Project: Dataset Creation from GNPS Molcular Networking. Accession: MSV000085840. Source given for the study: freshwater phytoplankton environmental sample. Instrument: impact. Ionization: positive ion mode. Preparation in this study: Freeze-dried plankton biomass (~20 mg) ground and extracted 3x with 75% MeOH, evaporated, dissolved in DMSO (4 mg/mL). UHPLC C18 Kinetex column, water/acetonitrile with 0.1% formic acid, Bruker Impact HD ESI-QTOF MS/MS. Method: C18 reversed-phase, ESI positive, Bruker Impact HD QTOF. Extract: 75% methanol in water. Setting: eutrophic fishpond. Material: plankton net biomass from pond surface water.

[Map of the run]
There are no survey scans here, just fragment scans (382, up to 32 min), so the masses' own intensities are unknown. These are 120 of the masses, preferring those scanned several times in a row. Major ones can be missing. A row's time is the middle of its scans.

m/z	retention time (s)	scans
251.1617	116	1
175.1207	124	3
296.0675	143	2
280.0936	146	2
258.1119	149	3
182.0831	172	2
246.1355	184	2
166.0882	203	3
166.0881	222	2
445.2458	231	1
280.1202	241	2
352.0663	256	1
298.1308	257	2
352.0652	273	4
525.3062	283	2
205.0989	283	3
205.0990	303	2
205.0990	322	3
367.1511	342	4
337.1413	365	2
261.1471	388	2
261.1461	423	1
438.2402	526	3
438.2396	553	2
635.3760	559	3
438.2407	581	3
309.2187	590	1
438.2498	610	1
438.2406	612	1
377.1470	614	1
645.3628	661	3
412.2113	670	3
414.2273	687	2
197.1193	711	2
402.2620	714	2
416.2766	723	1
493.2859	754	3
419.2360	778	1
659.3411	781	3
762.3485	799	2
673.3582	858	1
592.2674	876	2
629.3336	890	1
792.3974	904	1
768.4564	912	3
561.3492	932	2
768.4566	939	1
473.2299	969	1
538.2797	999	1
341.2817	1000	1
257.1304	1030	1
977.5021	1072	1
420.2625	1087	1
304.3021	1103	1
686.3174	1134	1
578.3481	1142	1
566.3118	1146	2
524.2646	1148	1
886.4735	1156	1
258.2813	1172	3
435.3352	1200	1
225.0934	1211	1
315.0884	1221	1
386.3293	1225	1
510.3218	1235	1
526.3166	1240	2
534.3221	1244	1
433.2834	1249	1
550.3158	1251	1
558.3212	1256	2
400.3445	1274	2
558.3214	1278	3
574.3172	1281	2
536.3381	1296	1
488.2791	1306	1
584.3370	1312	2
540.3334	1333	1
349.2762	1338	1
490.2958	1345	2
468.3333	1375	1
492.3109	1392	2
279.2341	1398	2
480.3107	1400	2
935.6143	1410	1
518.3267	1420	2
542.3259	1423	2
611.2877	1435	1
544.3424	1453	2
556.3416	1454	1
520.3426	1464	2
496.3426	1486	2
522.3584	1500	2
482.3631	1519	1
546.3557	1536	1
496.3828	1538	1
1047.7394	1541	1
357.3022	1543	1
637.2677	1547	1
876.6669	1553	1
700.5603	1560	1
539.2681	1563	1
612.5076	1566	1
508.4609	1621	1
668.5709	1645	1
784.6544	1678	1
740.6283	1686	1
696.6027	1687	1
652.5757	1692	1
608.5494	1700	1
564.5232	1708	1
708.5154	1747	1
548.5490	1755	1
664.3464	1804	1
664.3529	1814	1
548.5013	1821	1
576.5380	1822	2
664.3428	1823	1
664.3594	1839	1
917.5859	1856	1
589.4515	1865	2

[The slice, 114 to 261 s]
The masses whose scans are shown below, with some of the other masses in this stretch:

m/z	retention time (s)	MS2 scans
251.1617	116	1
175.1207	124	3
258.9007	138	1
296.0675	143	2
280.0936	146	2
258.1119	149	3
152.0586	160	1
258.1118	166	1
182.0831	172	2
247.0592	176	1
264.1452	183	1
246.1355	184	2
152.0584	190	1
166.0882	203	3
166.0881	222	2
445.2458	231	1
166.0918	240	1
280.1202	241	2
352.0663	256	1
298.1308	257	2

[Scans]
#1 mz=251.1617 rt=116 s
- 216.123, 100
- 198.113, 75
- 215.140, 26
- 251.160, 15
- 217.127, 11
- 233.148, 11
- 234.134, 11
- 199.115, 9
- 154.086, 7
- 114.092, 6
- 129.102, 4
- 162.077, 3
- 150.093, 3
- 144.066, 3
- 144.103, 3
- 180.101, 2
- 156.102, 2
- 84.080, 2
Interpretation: C10H23N2O5+; most likely C10H22N2O5 as [M+H]+. No structure assigned. (p = 0.97). Class: Organooxygen compounds.
Peaks:
m/z 114.092 C6H12NO+
m/z 154.086 C8H12NO2+
m/z 198.113 C10H16NO3+
m/z 215.140 C10H19N2O3+
m/z 216.123 C10H18NO4+
m/z 234.134 C10H20NO5+
m/z 251.160 C10H23N2O5+ (precursor)
Candidates for C10H22N2O5 [M+H]+, with the chance of each:
NCCCCNCC(=O)C(O)C(O)C(O)CO (in silico) (0.10)
NCCCCNCC1(O)OCC(O)C(O)C1O (in silico) (0.06)
NCCCCNC(C=O)C(O)C(O)C(O)CO (in silico) (0.04)
other (0.80)

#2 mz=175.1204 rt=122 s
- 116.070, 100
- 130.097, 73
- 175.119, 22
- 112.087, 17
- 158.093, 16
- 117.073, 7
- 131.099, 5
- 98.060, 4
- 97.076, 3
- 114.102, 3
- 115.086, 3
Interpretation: C6H14N4O2, seen as [M+H]+; assigned to Arginine, NC(N)=NCCCC(N)C(=O)O. (p = 0.90).
Peaks:
m/z 98.060 C5H8NO+
m/z 112.087 C5H10N3+
m/z 116.070 C5H10NO2+ from *CCCC(N)C(=O)O
m/z 130.097 C5H12N3O+
m/z 158.093 C6H12N3O2+
m/z 175.119 C6H15N4O2+ (precursor)
Candidates for C6H14N4O2 [M+H]+, with the chance of each:
Arginine, NC(N)=NCCCC(N)C(=O)O (0.90)
other (0.10)

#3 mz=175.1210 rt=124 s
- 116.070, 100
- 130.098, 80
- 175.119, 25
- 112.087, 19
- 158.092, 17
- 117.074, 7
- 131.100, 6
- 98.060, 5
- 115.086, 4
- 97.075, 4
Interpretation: C6H14N4O2, seen as [M+H]+; assigned to Arginine, NC(N)=NCCCC(N)C(=O)O. (p = 0.90). Class: Carboxylic acids and derivatives.
Peaks:
m/z 98.060 C5H8NO+
m/z 112.087 C5H10N3+
m/z 115.086 C5H11N2O+
m/z 116.070 C5H10NO2+ from *CCCC(N)C(=O)O
m/z 130.098 C5H12N3O+
m/z 158.092 C6H12N3O2+
m/z 175.119 C6H15N4O2+ (precursor)
Candidates for C6H14N4O2 [M+H]+, with the chance of each:
Arginine, NC(N)=NCCCC(N)C(=O)O (0.90)
other (0.10)

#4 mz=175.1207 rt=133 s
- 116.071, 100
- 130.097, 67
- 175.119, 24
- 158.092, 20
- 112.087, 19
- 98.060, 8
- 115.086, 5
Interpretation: C6H14N4O2, seen as [M+H]+; assigned to Arginine, NC(N)=NCCCC(N)C(=O)O. (p = 0.90).
Peaks:
m/z 98.060 C5H8NO+
m/z 112.087 C5H10N3+
m/z 116.071 C5H10NO2+ from *CCCC(N)C(=O)O
m/z 130.097 C5H12N3O+
m/z 158.092 C6H12N3O2+
m/z 175.119 C6H15N4O2+ (precursor)
Candidates for C6H14N4O2 [M+H]+, with the chance of each:
Arginine, NC(N)=NCCCC(N)C(=O)O (0.90)
other (0.10)

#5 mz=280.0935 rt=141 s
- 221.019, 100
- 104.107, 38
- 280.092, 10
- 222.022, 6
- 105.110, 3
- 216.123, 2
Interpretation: C8H20NO6P, seen as [M+Na]+; assigned to Glycero-3-phosphocholine, C[N+](C)(C)CCOP(=O)([O-])OCC(O)CO. (p = 0.96). Class: Glycerophospholipids.
Peaks:
m/z 104.107 C5H14NO+ choline
m/z 221.019 C5H11NaO6P+ from *CCOP(=O)([O-])OCC(O)CO
m/z 280.092 C8H20NNaO6P+ (precursor)
Candidates for C8H20NO6P [M+Na]+, with the chance of each:
Glycero-3-phosphocholine, C[N+](C)(C)CCOP(=O)([O-])OCC(O)CO (0.96)
other (0.04)

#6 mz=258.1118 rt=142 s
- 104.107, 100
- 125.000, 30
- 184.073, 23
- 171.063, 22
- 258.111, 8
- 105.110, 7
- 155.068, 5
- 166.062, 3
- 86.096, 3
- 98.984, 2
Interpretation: Appears at about the same time as scan 5, and together they fit one molecule, C8H20NO6P, as [M+Na]+ there and [M+H]+ here. Glycero-3-phosphocholine, C8H20NO6P, [M+H]+, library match (level 2). SMILES C[N+](C)(C)CCOP(=O)([O-])OCC(O)CO. Compound class: Lipids and lipid-like molecules / Glycerophospholipids.
Peaks:
m/z 86.096 C5H12N+
m/z 104.107 C5H14NO+
m/z 125.000 C2H6O4P+
m/z 166.062 C5H13NO3P+
m/z 184.073 C5H15NO4P+
m/z 258.111 C8H21NO6P+ (precursor)

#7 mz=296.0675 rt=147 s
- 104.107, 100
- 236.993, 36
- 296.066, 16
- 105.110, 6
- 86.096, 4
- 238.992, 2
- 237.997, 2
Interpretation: Appears at about the same time as scan 5, and the two masses fit one molecule, C8H20NO6P, as [M+Na]+ there and [M+K]+ here. C8H20NO6P, seen as [M+K]+; assigned to Glycero-3-phosphocholine, C[N+](C)(C)CCOP(=O)([O-])OCC(O)CO. (p = 0.95).
Peaks:
m/z 86.096 C5H12N+
m/z 104.107 C5H14NO+ choline
m/z 236.993 C5H11KO6P+ from *CCOP(=O)([O-])OCC(O)CO
m/z 296.066 C8H20KNO6P+ (precursor)
Candidates for C8H20NO6P [M+K]+, with the chance of each:
Glycero-3-phosphocholine, C[N+](C)(C)CCOP(=O)([O-])OCC(O)CO (0.95)
other (0.05)

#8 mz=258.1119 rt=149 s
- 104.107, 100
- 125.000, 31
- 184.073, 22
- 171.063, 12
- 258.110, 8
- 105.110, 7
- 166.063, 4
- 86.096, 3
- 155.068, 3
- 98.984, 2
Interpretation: Elutes with scan 5, and together they fit one molecule, C8H20NO6P, as [M+Na]+ there and [M+H]+ here. Neutral formula C8H20NO6P ([M+H]+); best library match Glycero-3-phosphocholine, SMILES C[N+](C)(C)CCOP(=O)([O-])OCC(O)CO.
Peaks:
m/z 86.096 C5H12N+
m/z 104.107 C5H14NO+
m/z 125.000 C2H6O4P+
m/z 166.063 C5H13NO3P+
m/z 184.073 C5H15NO4P+
m/z 258.110 C8H21NO6P+ (precursor)

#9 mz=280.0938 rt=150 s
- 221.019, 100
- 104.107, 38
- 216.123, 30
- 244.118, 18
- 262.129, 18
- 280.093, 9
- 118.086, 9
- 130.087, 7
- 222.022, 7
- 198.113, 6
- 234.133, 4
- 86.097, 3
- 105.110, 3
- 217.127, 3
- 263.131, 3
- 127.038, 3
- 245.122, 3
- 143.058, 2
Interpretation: C8H20NO6P, seen as [M+Na]+; assigned to Glycero-3-phosphocholine, C[N+](C)(C)CCOP(=O)([O-])OCC(O)CO. (p = 0.93). Class: Glycerophospholipids.
Peaks:
m/z 104.107 C5H14NO+ choline
m/z 118.086 C5H12NO2+
m/z 130.087 C6H12NO2+
m/z 221.019 C5H11NaO6P+ from *CCOP(=O)([O-])OCC(O)CO
m/z 280.093 C8H20NNaO6P+ (precursor)
Candidates for C8H20NO6P [M+Na]+, with the chance of each:
Glycero-3-phosphocholine, C[N+](C)(C)CCOP(=O)([O-])OCC(O)CO (0.93)
other (0.07)

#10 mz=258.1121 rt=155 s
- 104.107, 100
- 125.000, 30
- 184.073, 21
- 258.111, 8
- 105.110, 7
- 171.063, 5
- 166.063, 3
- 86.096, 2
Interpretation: This mass peaks at the same time as that of scan 5, and the two masses fit one molecule, C8H20NO6P, as [M+Na]+ there and [M+H]+ here. [M+H]+, C8H20NO6P, C[N+](C)(C)CCOP(=O)([O-])OCC(O)CO, Glycero-3-phosphocholine [level 2].
Peaks:
m/z 86.096 C5H12N+
m/z 104.107 C5H14NO+
m/z 125.000 C2H6O4P+
m/z 166.063 C5H13NO3P+
m/z 184.073 C5H15NO4P+
m/z 258.111 C8H21NO6P+ (precursor)

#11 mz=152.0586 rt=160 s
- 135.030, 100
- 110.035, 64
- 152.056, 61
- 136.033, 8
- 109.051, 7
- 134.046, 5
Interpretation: Ion formula C5H6N5O+; adduct and structure open. (p = 1.00). Class: Imidazopyrimidines.
Peaks:
m/z 109.051 C4H5N4+
m/z 110.035 C4H4N3O+
m/z 134.046 C5H4N5+
m/z 135.030 C5H3N4O+
m/z 152.056 C5H6N5O+ (precursor)

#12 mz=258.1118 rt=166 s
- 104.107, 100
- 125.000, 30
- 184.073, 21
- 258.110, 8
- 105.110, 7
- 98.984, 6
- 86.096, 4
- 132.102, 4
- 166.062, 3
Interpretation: Neutral formula C8H20NO6P ([M+H]+); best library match Glycero-3-phosphocholine, SMILES C[N+](C)(C)CCOP(=O)([O-])OCC(O)CO. Regioisomers cannot be ruled out by MS2. Belongs to Lipids and lipid-like molecules > Glycerophospholipids.
Peaks:
m/z 86.096 C5H12N+
m/z 98.984 H4O4P+
m/z 104.107 C5H14NO+
m/z 125.000 C2H6O4P+
m/z 166.062 C5H13NO3P+
m/z 258.110 C8H21NO6P+ (precursor)

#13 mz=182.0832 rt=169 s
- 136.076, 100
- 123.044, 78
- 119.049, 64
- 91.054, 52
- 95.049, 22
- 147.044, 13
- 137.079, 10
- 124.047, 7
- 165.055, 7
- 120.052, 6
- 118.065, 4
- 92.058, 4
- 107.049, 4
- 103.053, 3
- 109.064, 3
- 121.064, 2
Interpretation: C9H11NO3, seen as [M+H]+; assigned to Tyrosine, NC(Cc1ccc(O)cc1)C(=O)O. (p = 0.91). Class: Carboxylic acids and derivatives.
Peaks:
m/z 91.054 C7H7+ benzyl/tropylium
m/z 95.049 C6H7O+ from *c1ccc(O)cc1
m/z 118.065 C8H8N+
m/z 119.049 C8H7O+
m/z 123.044 C7H7O2+
m/z 136.076 C8H10NO+ tyrosine immonium
m/z 147.044 C9H7O2+
m/z 165.055 C9H9O3+
Candidates for C9H11NO3 [M+H]+, with the chance of each:
Tyrosine, NC(Cc1ccc(O)cc1)C(=O)O (0.91)
other (0.09)

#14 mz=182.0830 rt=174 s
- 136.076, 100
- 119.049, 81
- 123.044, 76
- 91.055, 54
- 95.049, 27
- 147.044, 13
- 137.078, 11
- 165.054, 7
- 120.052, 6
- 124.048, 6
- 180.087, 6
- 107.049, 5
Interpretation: C9H11NO3, seen as [M+H]+. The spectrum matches Tyrosine, c1cc(O)ccc1CC(N)C(=O)O (MSI level 2).
Peaks:
m/z 91.055 C7H7+
m/z 95.049 C6H7O+
m/z 119.049 C8H7O+
m/z 123.044 C7H7O2+
m/z 136.076 C8H10NO+
m/z 147.044 C9H7O2+

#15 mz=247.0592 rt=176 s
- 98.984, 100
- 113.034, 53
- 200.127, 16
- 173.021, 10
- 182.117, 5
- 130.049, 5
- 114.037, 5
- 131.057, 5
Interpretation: [M+H]+ of C6H15O8P; best candidate, uncertain: glycero-3-phospho-(1'-glycerol), O=P(O)(OCC(O)CO)OCC(O)CO. (p = 0.53). Class: Organic phosphoric acids and derivatives.
Peaks:
m/z 98.984 H4O4P+
m/z 173.021 C3H10O6P+
Candidates for C6H15O8P [M+H]+, with the chance of each:
glycero-3-phospho-(1'-glycerol), O=P(O)(OCC(O)CO)OCC(O)CO (0.53)
O=P(O)(OCC(O)CO)OC(CO)CO (0.08)
bis(1,3-dihydroxypropan-2-yl) hydrogen phosphate, O=P(O)(OC(CO)CO)OC(CO)CO (0.04)
other (0.35)

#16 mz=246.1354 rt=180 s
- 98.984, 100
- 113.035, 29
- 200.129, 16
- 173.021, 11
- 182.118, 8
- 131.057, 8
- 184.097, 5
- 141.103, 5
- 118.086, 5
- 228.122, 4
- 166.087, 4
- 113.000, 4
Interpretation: Ion formula C11H20NO5+; adduct and structure open. This ion alone may not settle the call. Some main peaks are unassigned, so the spectrum may be mixed.

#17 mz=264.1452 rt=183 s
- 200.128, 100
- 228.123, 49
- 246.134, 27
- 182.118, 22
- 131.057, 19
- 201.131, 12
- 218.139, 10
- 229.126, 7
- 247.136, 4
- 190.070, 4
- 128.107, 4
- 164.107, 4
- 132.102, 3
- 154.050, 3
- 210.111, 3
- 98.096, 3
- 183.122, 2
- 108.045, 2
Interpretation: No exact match. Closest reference: a known compound, CC(C)CC(NC(C=O)C(O)C(O)C(O)CO)C(=O)O ([M+H]+ 294.1547), shifted by -30.0106 (-CH2O). Likely C11H21NO6, observed as [M+H]+. The scaffold is a hypothesis.
Peaks:
m/z 98.096 C6H12N+
m/z 128.107 C7H14NO+
m/z 132.102 C6H14NO2+
m/z 164.107 C10H14NO+
m/z 182.118 C10H16NO2+
m/z 190.070 C7H12NO5+
m/z 200.128 C10H18NO3+
m/z 218.139 C10H20NO4+
m/z 228.123 C11H18NO4+
m/z 246.134 C11H20NO5+

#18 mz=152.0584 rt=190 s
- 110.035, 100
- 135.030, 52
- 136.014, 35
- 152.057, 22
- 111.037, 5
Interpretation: Ion formula C5H6N5O+; adduct and structure open. (p = 1.00). Class: Imidazopyrimidines.
Peaks:
m/z 110.035 C4H4N3O+
m/z 135.030 C5H3N4O+
m/z 152.057 C5H6N5O+ (precursor)

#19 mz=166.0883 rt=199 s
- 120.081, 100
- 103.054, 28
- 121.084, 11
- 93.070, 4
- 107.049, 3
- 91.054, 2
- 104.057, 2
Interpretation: C9H11NO2, seen as [M+H]+; assigned to Phenylalanine, NC(Cc1ccccc1)C(=O)O. (p = 0.95).
Peaks:
m/z 103.054 C8H7+
m/z 120.081 C8H10N+ phenylalanine immonium
Candidates for C9H11NO2 [M+H]+, with the chance of each:
Phenylalanine, NC(Cc1ccccc1)C(=O)O (0.95)
other (0.05)

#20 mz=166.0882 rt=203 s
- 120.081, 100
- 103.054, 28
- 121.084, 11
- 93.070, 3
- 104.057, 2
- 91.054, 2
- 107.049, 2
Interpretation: C9H11NO2, seen as [M+H]+; assigned to Phenylalanine, NC(Cc1ccccc1)C(=O)O. (p = 0.94).
Peaks:
m/z 103.054 C8H7+
m/z 120.081 C8H10N+ phenylalanine immonium
Candidates for C9H11NO2 [M+H]+, with the chance of each:
Phenylalanine, NC(Cc1ccccc1)C(=O)O (0.94)
other (0.06)

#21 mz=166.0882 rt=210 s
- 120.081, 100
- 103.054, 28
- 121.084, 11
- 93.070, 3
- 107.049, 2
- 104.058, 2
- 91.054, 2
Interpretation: C9H11NO2, seen as [M+H]+; assigned to Phenylalanine, NC(Cc1ccccc1)C(=O)O. (p = 0.94). Class: Carboxylic acids and derivatives.
Peaks:
m/z 103.054 C8H7+
m/z 120.081 C8H10N+ phenylalanine immonium
Candidates for C9H11NO2 [M+H]+, with the chance of each:
Phenylalanine, NC(Cc1ccccc1)C(=O)O (0.94)
other (0.06)

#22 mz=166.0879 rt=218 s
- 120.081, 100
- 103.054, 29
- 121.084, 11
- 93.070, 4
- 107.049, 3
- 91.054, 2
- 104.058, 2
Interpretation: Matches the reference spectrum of Phenylalanine. Formula C9H11NO2, ion [M+H]+, structure NC(Cc1ccccc1)C(=O)O.
Peaks:
m/z 91.054 C7H7+
m/z 93.070 C7H9+
m/z 103.054 C8H7+
m/z 107.049 C7H7O+
m/z 120.081 C8H10N+

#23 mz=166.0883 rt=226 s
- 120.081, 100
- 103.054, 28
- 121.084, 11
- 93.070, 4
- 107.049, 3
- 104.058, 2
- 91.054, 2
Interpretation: C9H11NO2, seen as [M+H]+; assigned to Phenylalanine, NC(Cc1ccccc1)C(=O)O. (p = 0.94).
Peaks:
m/z 103.054 C8H7+
m/z 120.081 C8H10N+ phenylalanine immonium
Candidates for C9H11NO2 [M+H]+, with the chance of each:
Phenylalanine, NC(Cc1ccccc1)C(=O)O (0.94)
other (0.06)

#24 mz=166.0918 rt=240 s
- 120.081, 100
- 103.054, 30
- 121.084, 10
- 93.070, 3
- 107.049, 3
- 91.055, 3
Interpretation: No confident formula. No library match.

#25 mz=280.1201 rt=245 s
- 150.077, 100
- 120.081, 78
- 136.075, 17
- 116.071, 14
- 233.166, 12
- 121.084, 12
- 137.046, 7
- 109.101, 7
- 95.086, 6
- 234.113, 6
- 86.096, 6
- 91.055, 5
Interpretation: Low-mass fragments fit 120.081 C8H10N+, 116.071 C5H10NO2+, 109.101 C8H13+, 95.086 C7H11+, 86.096 C5H12N+. Often a marker: 120.081 (phenylalanine immonium); isomers are possible. No confident formula. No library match.

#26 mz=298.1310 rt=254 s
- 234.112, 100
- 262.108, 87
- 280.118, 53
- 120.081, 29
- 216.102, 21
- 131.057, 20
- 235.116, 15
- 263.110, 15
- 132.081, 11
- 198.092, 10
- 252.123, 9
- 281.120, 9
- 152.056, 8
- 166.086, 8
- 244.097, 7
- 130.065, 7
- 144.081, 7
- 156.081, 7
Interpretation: Level 3: related to the [M+H]+ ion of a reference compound, O=CC(NC(Cc1ccccc1)C(=O)O)C(O)C(O)C(O)CO, with -CH2O (-30.0106 Da). So [M+H]+ of C14H19NO6. The scaffold is a hypothesis.
Peaks:
m/z 120.081 C8H10N+
m/z 130.065 C9H8N+
m/z 132.081 C9H10N+
m/z 144.081 C10H10N+
m/z 156.081 C11H10N+
m/z 166.086 C9H12NO2+
m/z 198.092 C13H12NO+
m/z 216.102 C13H14NO2+
m/z 234.112 C13H16NO3+
m/z 244.097 C14H14NO3+
m/z 252.123 C13H18NO4+
m/z 262.108 C14H16NO4+
m/z 280.118 C14H18NO5+

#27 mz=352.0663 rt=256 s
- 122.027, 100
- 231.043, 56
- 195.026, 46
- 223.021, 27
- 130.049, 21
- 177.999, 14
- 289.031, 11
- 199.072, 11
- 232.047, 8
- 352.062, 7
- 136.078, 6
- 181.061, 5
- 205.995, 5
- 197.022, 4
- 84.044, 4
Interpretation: Ion formula C11H18N3O6S2+; adduct and structure open. (p = 0.99). Class: Carboxylic acids and derivatives.
Peaks:
m/z 84.044 C4H6NO+
m/z 122.027 C3H8NO2S+
m/z 130.049 C5H8NO3+
m/z 177.999 C5H8NO2S2+
m/z 181.061 C8H9N2O3+
m/z 195.026 C5H11N2O2S2+
m/z 199.072 C8H11N2O4+
m/z 205.995 C6H8NO3S2+
m/z 223.021 C6H11N2O3S2+
m/z 231.043 C8H11N2O4S+
m/z 289.031 C10H13N2O4S2+
m/z 352.062 C11H18N3O6S2+ (precursor)
Candidates, with the chance of each:
NC(CCC(=O)NC(CSSCC(N)C(=O)O)C(=O)O)C(=O)O as [M+H-H2O]+ (0.18)
NC(CCC(=O)NC1CSSCC(C(=O)O)NC1=O)C(=O)O as [M+H]+ (0.08)
other (0.74)

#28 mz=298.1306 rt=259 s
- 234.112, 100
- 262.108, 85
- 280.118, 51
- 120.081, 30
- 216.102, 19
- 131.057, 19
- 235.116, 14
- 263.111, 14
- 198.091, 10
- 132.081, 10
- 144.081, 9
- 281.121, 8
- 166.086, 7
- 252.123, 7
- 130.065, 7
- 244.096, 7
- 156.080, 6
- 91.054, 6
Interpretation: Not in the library, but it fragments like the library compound (O=CC(NC(Cc1ccccc1)C(=O)O)C(O)C(O)C(O)CO) offset by -30.0106 = -CH2O. That gives C14H19NO6 ([M+H]+). The link is tentative.
Peaks:
m/z 91.054 C7H7+
m/z 120.081 C8H10N+
m/z 130.065 C9H8N+
m/z 132.081 C9H10N+
m/z 144.081 C10H10N+
m/z 156.080 C11H10N+
m/z 166.086 C9H12NO2+
m/z 198.091 C13H12NO+
m/z 216.102 C13H14NO2+
m/z 234.112 C13H16NO3+
m/z 252.123 C13H18NO4+
m/z 262.108 C14H16NO4+
m/z 280.118 C14H18NO5+

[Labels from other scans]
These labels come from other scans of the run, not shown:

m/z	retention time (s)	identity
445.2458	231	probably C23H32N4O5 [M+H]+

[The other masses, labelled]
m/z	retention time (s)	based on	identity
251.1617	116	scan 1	probably C10H22N2O5 [M+H]+
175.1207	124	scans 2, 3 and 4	Arginine, C6H14N4O2 [M+H]+
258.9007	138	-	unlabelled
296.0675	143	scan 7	Glycero-3-phosphocholine, C8H20NO6P [M+K]+
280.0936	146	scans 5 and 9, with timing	probably [M+Na]+ of the molecule that gives 258.1119 (putatively Glycero-3-phosphocholine)
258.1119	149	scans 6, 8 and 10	putatively Glycero-3-phosphocholine, C8H20NO6P [M+H]+
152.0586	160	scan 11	C5H6N5O+
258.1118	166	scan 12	putatively Glycero-3-phosphocholine, C8H20NO6P [M+H]+
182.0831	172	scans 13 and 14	Tyrosine, C9H11NO3 [M+H]+
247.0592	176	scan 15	tentatively glycero-3-phospho-(1'-glycerol), C6H15O8P [M+H]+
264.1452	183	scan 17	probably C11H21NO6 [M+H]+
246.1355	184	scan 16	probably C11H20NO5+ (the spectrum may be mixed)
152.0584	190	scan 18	C5H6N5O+
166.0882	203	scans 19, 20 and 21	Phenylalanine, C9H11NO2 [M+H]+
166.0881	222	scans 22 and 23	putatively Phenylalanine, C9H11NO2 [M+H]+
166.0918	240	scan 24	unlabelled
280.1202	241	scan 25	unlabelled
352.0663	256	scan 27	C11H18N3O6S2+
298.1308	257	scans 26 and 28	probably C14H19NO6 [M+H]+

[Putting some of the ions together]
- At 149 s, 2 masses probably come from one molecule, putatively Glycero-3-phosphocholine (C8H20NO6P): 258.1119 [M+H]+ and 280.0936 [M+Na]+.